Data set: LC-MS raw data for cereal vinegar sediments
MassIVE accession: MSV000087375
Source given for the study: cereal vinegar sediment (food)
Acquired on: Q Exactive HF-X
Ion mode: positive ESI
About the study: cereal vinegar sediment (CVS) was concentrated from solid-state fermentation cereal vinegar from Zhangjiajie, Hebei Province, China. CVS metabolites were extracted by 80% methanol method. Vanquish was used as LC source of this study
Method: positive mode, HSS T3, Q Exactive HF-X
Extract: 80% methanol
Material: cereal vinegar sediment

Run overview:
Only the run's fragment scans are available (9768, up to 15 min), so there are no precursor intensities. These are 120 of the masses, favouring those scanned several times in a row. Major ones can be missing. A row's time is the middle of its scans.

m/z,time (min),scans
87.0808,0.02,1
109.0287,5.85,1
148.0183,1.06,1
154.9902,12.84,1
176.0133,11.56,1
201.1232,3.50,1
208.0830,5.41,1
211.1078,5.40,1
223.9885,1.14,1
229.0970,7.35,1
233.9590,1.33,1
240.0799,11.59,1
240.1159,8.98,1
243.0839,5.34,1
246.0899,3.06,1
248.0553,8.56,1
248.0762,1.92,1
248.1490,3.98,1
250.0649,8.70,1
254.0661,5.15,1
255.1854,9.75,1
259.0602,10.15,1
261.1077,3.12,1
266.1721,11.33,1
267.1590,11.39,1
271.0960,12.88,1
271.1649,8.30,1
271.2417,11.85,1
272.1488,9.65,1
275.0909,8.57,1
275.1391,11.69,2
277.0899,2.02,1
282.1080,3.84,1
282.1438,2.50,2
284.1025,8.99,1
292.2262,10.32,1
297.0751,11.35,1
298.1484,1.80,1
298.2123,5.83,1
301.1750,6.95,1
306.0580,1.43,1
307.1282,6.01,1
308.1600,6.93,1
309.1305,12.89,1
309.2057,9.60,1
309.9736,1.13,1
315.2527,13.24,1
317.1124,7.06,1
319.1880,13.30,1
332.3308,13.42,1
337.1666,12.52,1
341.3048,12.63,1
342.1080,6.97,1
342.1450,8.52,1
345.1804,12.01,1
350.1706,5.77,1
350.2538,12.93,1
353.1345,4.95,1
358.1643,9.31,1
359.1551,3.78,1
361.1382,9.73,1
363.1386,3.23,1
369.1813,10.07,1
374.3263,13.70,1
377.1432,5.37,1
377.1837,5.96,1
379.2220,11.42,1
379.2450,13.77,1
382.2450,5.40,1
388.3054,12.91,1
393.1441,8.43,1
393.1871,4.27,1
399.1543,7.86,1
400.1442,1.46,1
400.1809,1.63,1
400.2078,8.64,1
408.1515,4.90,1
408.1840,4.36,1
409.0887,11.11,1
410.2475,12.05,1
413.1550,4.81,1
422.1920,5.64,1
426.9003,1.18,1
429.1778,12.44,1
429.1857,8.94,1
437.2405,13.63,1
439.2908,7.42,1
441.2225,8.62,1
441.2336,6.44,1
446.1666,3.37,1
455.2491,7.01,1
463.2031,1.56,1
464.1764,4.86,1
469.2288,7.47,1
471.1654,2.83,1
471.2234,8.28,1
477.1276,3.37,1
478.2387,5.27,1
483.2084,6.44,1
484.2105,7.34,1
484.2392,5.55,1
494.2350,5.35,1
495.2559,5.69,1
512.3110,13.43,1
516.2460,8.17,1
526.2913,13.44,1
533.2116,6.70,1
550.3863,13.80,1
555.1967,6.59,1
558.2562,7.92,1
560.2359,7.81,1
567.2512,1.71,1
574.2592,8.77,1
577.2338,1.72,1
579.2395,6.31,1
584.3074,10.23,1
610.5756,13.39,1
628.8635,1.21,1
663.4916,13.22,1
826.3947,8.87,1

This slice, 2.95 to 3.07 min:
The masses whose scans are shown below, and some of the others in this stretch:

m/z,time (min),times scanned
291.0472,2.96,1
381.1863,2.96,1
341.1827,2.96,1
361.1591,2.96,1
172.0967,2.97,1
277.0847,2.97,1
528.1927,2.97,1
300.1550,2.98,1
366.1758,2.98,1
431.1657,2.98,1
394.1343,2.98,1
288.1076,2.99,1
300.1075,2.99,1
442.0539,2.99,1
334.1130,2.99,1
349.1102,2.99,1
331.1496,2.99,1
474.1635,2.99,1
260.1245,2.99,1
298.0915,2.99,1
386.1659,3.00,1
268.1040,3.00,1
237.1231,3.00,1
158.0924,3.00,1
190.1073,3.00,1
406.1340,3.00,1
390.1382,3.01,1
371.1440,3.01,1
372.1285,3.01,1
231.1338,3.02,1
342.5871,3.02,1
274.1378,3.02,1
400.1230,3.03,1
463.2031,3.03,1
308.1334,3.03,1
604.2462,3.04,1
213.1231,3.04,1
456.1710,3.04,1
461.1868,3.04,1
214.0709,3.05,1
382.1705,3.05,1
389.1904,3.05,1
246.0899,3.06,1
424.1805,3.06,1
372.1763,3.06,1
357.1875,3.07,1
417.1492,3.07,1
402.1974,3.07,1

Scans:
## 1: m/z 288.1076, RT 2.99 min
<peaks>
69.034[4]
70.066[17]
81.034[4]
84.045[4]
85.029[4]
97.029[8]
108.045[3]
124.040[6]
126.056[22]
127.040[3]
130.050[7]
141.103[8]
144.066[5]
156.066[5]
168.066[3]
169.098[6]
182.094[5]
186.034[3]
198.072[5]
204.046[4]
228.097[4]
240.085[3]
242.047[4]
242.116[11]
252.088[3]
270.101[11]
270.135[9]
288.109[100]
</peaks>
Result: Composition C12H18NO7+; not identified further.
Peak formulas, by exact mass: 288.109 C12H18NO7+ precursor | 252.088 C12H14NO5+ | 182.094 C10H14O3+• | 168.066 C8H10NO3+ | 156.066 C7H10NO3+ | 144.066 C6H10NO3+ | 130.050 C5H8NO3+ | 127.040 C6H7O3+ | 126.056 C6H8NO2+ | 124.040 C6H6NO2+ | 108.045 C6H6NO+ | 97.029 C5H5O2+ | 85.029 C4H5O2+ | 84.045 C4H6NO+ | 81.034 C5H5O+ | 70.066 C4H8N+ | 69.034 C4H5O+

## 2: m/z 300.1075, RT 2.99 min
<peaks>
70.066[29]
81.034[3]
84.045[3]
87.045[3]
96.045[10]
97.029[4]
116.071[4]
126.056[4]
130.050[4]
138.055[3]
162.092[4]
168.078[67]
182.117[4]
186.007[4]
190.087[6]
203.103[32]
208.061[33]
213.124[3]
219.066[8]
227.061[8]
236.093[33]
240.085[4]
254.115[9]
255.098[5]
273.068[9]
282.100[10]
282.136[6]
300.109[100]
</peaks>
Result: Ion formula probably C13H18NO7+. May be an in-source fragment.

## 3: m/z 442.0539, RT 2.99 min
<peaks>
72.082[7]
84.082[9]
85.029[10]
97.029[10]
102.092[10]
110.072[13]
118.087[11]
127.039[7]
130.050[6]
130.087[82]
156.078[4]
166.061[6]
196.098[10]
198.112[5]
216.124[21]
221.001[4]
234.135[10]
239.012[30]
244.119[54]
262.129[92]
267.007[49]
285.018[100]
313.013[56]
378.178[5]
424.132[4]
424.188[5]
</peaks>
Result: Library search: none. No confident formula. Precursor loses C5H7NO3 to 313.013. Small ions: 130.087 C6H12NO2+, 130.050 C5H8NO3+, 127.039 C6H7O3+, 118.087 C5H12NO2+, 110.072 C5H8N3+, 102.092 C5H12NO+, 97.029 C5H5O2+, 85.029 C4H5O2+, 84.082 C5H10N+, 72.082 C4H10N+.

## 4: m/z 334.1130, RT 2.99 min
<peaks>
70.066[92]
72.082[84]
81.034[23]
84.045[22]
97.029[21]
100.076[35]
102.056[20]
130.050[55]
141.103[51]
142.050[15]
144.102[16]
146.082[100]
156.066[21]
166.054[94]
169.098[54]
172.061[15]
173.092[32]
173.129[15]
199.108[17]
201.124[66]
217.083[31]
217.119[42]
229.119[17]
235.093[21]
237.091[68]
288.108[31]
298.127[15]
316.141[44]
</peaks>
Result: Ion formula probably C13H20NO9+. Another ion of the same compound would help confirm this.
Peak formulas, by exact mass: 288.108 C12H18NO7+ | 172.061 C7H10NO4+ | 156.066 C7H10NO3+ | 146.082 C6H12NO3+ | 144.102 C7H14NO2+ | 142.050 C6H8NO3+ | 130.050 C5H8NO3+ | 102.056 C4H8NO2+ | 100.076 C5H10NO+ | 97.029 C5H5O2+ | 84.045 C4H6NO+ | 81.034 C5H5O+ | 72.082 C4H10N+ | 70.066 C4H8N+

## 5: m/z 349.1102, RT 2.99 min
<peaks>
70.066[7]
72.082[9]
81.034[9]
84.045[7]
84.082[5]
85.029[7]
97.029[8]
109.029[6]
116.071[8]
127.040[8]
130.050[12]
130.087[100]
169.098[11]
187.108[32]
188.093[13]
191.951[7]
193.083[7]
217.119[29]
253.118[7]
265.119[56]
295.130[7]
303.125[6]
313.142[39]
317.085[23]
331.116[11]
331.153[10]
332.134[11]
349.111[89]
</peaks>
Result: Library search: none. No confident formula. Precursor loses CH4O to 317.085. Small ions: 130.087 C6H12NO2+, 130.050 C5H8NO3+, 127.040 C6H7O3+, 116.071 C5H10NO2+, 109.029 C6H5O2+, 97.029 C5H5O2+, 85.029 C4H5O2+, 84.082 C5H10N+, 84.045 C4H6NO+, 70.066 C4H8N+.

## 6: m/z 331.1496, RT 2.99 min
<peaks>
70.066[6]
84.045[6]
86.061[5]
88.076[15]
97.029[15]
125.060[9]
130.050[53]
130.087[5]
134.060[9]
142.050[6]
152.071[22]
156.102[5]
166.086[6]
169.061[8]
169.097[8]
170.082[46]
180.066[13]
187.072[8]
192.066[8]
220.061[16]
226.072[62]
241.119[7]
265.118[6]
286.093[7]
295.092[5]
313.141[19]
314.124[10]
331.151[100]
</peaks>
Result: Composition C14H23N2O7+; not identified further. A better scan would help confirm this.
Peak formulas, by exact mass: 331.151 C14H23N2O7+ precursor | 314.124 C14H20NO7+ | 313.141 C14H21N2O6+ | 286.093 C12H16NO7+ | 241.119 C11H17N2O4+ | 226.072 C10H12NO5+ | 220.061 C11H10NO4+ | 187.072 C7H11N2O4+ | 180.066 C9H10NO3+ | 170.082 C8H12NO3+ | 169.097 C8H13N2O2+ | 169.061 C7H9N2O3+ | 166.086 C9H12NO2+ | 156.102 C8H14NO2+ | 152.071 C8H10NO2+ | 142.050 C6H8NO3+ | 134.060 C8H8NO+ | 130.087 C6H12NO2+ | 130.050 C5H8NO3+ | 125.060 C7H9O2+ | 97.029 C5H5O2+ | 88.076 C4H10NO+ | 86.061 C4H8NO+ | 84.045 C4H6NO+ | 70.066 C4H8N+

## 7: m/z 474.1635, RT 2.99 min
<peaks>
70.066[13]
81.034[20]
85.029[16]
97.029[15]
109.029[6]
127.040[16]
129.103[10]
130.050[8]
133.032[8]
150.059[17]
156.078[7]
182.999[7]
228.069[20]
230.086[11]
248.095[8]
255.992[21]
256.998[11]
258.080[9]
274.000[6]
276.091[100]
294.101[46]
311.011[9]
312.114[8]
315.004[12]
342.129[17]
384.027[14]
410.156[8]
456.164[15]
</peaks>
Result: Ion C17H32NO12S+, likely [M+H]+ of C17H31NO12S; structure open.
Peak formulas, by exact mass: 294.101 C11H20NO6S+ | 276.091 C11H18NO5S+ | 258.080 C11H16NO4S+ | 256.998 C6H9O9S+ | 255.992 C9H6NO6S+ | 230.086 C10H16NO3S+ | 228.069 C10H14NO3S+ | 150.059 C5H12NO2S+ | 133.032 C5H9O2S+ | 130.050 C5H8NO3+ | 127.040 C6H7O3+ | 109.029 C6H5O2+ | 97.029 C5H5O2+ | 85.029 C4H5O2+ | 81.034 C5H5O+ | 70.066 C4H8N+

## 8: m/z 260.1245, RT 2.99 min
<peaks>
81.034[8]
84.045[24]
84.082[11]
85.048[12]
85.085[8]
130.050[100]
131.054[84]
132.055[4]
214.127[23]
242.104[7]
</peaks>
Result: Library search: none. No confident formula. Small ions: 130.050 C5H8NO3+, 84.082 C5H10N+, 84.045 C4H6NO+, 81.034 C5H5O+.

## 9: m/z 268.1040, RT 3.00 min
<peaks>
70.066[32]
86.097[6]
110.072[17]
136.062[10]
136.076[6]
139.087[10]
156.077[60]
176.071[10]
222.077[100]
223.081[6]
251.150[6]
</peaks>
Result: Ion C10H14N5O4+, likely [M+H]+ of C10H13N5O4; structure open.
Peak formulas, by exact mass: 156.077 C6H10N3O2+ | 139.087 C7H11N2O+ | 136.076 C8H10NO+ | 136.062 C5H6N5+ | 110.072 C5H8N3+ | 70.066 C4H8N+

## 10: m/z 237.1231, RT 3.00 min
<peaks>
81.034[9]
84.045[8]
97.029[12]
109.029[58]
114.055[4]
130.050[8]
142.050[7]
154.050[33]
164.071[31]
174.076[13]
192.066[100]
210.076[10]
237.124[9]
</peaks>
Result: Composition C12H17N2O3+; not identified further.
Peak formulas, by exact mass: 237.124 C12H17N2O3+ precursor | 192.066 C10H10NO3+ | 164.071 C9H10NO2+ | 154.050 C7H8NO3+ | 142.050 C6H8NO3+ | 130.050 C5H8NO3+ | 114.055 C5H8NO2+ | 109.029 C6H5O2+ | 97.029 C5H5O2+ | 84.045 C4H6NO+ | 81.034 C5H5O+

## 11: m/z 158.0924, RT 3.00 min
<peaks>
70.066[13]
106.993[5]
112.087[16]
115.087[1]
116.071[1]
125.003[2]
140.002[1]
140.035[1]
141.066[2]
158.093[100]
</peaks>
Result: Composition C6H12N3O2+; not identified further.
Peak formulas, by exact mass: 158.093 C6H12N3O2+ precursor | 141.066 C6H9N2O2+ | 116.071 C5H10NO2+ | 115.087 C5H11N2O+ | 112.087 C5H10N3+ | 70.066 C4H8N+

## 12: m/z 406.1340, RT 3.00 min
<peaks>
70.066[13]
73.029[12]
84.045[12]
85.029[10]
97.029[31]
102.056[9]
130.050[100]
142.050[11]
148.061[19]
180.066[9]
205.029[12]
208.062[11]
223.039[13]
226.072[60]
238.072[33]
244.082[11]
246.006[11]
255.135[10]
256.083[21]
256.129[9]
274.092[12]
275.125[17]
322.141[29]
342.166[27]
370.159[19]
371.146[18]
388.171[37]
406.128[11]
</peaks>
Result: Composition C16H24NO11+; not identified further.
Peak formulas, by exact mass: 256.083 C11H14NO6+ | 244.082 C10H14NO6+ | 238.072 C11H12NO5+ | 226.072 C10H12NO5+ | 208.062 C10H10NO4+ | 180.066 C9H10NO3+ | 148.061 C5H10NO4+ | 142.050 C6H8NO3+ | 130.050 C5H8NO3+ | 102.056 C4H8NO2+ | 97.029 C5H5O2+ | 85.029 C4H5O2+ | 84.045 C4H6NO+ | 73.029 C3H5O2+ | 70.066 C4H8N+

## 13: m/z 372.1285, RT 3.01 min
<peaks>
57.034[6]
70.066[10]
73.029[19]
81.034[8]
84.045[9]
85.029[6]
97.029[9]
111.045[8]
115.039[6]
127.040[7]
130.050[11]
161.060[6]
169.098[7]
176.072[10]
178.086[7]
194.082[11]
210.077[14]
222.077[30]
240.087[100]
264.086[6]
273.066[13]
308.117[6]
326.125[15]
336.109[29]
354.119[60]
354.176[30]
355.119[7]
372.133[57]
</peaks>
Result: Composition C16H22NO9+; not identified further.
Peak formulas, by exact mass: 372.133 C16H22NO9+ precursor | 354.119 C16H20NO8+ | 336.109 C16H18NO7+ | 326.125 C15H20NO7+ | 240.087 C11H14NO5+ | 222.077 C11H12NO4+ | 210.077 C10H12NO4+ | 194.082 C10H12NO3+ | 178.086 C10H12NO2+ | 176.072 C10H10NO2+ | 161.060 C10H9O2+ | 130.050 C5H8NO3+ | 127.040 C6H7O3+ | 115.039 C5H7O3+ | 111.045 C6H7O2+ | 97.029 C5H5O2+ | 85.029 C4H5O2+ | 84.045 C4H6NO+ | 81.034 C5H5O+ | 73.029 C3H5O2+ | 70.066 C4H8N+ | 57.034 C3H5O+

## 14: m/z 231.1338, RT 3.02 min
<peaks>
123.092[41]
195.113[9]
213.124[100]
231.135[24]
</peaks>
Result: Ion C10H19N2O4+, likely [M+H]+ of C10H18N2O4; structure open.
Peak formulas, by exact mass: 231.135 C10H19N2O4+ precursor | 213.124 C10H17N2O3+ | 195.113 C10H15N2O2+ | 123.092 C7H11N2+

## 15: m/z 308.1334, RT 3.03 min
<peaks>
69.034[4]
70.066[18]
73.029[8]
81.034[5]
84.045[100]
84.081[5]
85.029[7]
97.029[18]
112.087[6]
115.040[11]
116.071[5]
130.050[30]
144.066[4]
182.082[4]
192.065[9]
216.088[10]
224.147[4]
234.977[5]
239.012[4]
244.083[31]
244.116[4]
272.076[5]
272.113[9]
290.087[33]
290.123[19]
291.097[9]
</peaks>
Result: Composition C12H22NO8+; not identified further.
Peak formulas, by exact mass: 244.083 C10H14NO6+ | 216.088 C9H14NO5+ | 192.065 C10H10NO3+ | 182.082 C9H12NO3+ | 144.066 C6H10NO3+ | 130.050 C5H8NO3+ | 116.071 C5H10NO2+ | 115.040 C5H7O3+ | 97.029 C5H5O2+ | 85.029 C4H5O2+ | 84.081 C5H10N+ | 84.045 C4H6NO+ | 81.034 C5H5O+ | 73.029 C3H5O2+ | 70.066 C4H8N+ | 69.034 C4H5O+

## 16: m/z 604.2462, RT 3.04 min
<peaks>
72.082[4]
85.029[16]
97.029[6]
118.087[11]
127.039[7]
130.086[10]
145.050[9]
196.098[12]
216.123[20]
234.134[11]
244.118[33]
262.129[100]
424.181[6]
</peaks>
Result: Ion C23H42NO17+, likely [M+H]+ of C23H41NO17; structure open.
Peak formulas, by exact mass: 262.129 C11H20NO6+ | 244.118 C11H18NO5+ | 234.134 C10H20NO5+ | 216.123 C10H18NO4+ | 196.098 C10H14NO3+ | 145.050 C6H9O4+ | 130.086 C6H12NO2+ | 127.039 C6H7O3+ | 118.087 C5H12NO2+ | 97.029 C5H5O2+ | 85.029 C4H5O2+ | 72.082 C4H10N+

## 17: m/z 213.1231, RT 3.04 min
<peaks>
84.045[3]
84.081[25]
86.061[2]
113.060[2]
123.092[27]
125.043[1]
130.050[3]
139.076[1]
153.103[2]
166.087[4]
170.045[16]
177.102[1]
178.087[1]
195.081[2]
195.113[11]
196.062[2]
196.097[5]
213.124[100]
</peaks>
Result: Composition C10H17N2O3+; not identified further.
Peak formulas, by exact mass: 213.124 C10H17N2O3+ precursor | 196.097 C10H14NO3+ | 195.113 C10H15N2O2+ | 178.087 C10H12NO2+ | 177.102 C10H13N2O+ | 166.087 C9H12NO2+ | 153.103 C8H13N2O+ | 139.076 C8H11O2+ | 130.050 C5H8NO3+ | 123.092 C7H11N2+ | 113.060 C6H9O2+ | 86.061 C4H8NO+ | 84.081 C5H10N+ | 84.045 C4H6NO+

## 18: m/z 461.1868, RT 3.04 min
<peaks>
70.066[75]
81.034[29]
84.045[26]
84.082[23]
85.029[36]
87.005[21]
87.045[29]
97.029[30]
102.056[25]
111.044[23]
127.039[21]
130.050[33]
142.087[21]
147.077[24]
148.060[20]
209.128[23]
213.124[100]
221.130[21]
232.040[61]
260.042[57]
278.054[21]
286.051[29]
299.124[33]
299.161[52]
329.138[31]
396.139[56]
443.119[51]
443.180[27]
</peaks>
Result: Ion C18H29N4O10+, likely [M+H]+ of C18H28N4O10; structure open. A better scan would help confirm this.
Peak formulas, by exact mass: 443.180 C18H27N4O9+ | 329.138 C17H19N3O4+• | 299.161 C14H23N2O5+ | 299.124 C13H19N2O6+ | 260.042 C9H10NO8+ | 221.130 C12H17N2O2+ | 213.124 C10H17N2O3+ | 209.128 C11H17N2O2+ | 148.060 C5H10NO4+ | 147.077 C5H11N2O3+ | 142.087 C7H12NO2+ | 130.050 C5H8NO3+ | 127.039 C6H7O3+ | 111.044 C6H7O2+ | 102.056 C4H8NO2+ | 97.029 C5H5O2+ | 87.045 C4H7O2+ | 85.029 C4H5O2+ | 84.082 C5H10N+ | 84.045 C4H6NO+ | 81.034 C5H5O+ | 70.066 C4H8N+

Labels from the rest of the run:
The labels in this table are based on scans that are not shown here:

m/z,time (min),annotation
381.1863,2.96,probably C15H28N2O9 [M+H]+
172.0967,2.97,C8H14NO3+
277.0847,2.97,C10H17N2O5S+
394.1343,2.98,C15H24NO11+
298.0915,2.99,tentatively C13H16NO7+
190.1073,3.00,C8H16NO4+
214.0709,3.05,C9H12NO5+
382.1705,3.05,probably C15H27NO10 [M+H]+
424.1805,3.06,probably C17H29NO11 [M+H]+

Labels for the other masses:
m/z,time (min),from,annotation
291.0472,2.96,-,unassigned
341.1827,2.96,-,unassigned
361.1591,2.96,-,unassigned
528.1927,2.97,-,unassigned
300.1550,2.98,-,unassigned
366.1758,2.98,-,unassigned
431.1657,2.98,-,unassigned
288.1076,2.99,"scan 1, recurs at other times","C12H18NO7+ (perhaps background, or a peak's tail)"
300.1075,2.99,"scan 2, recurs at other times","tentatively C13H18NO7+ (perhaps background, or a peak's tail)"
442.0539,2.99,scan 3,unassigned
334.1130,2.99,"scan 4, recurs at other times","tentatively C13H20NO9+ (perhaps background, or a peak's tail)"
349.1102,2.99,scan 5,unassigned
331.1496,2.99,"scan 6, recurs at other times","probably C14H23N2O7+ (perhaps background, or a peak's tail)"
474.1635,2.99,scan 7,probably C17H31NO12S [M+H]+
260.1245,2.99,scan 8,unassigned
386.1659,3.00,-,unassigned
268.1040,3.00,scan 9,probably C10H13N5O4 [M+H]+
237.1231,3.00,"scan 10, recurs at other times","C12H17N2O3+ (perhaps background, or a peak's tail)"
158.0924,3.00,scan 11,C6H12N3O2+
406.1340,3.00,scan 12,C16H24NO11+
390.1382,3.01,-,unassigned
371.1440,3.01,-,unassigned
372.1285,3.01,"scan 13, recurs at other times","C16H22NO9+ (perhaps background, or a peak's tail)"
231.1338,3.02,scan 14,probably C10H18N2O4 [M+H]+
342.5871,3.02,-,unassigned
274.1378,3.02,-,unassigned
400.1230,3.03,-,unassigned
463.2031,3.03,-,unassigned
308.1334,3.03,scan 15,C12H22NO8+
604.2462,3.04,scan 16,probably C23H41NO17 [M+H]+
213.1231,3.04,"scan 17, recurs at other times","C10H17N2O3+ (perhaps background, or a peak's tail)"
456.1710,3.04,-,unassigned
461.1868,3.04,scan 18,probably C18H28N4O10 [M+H]+
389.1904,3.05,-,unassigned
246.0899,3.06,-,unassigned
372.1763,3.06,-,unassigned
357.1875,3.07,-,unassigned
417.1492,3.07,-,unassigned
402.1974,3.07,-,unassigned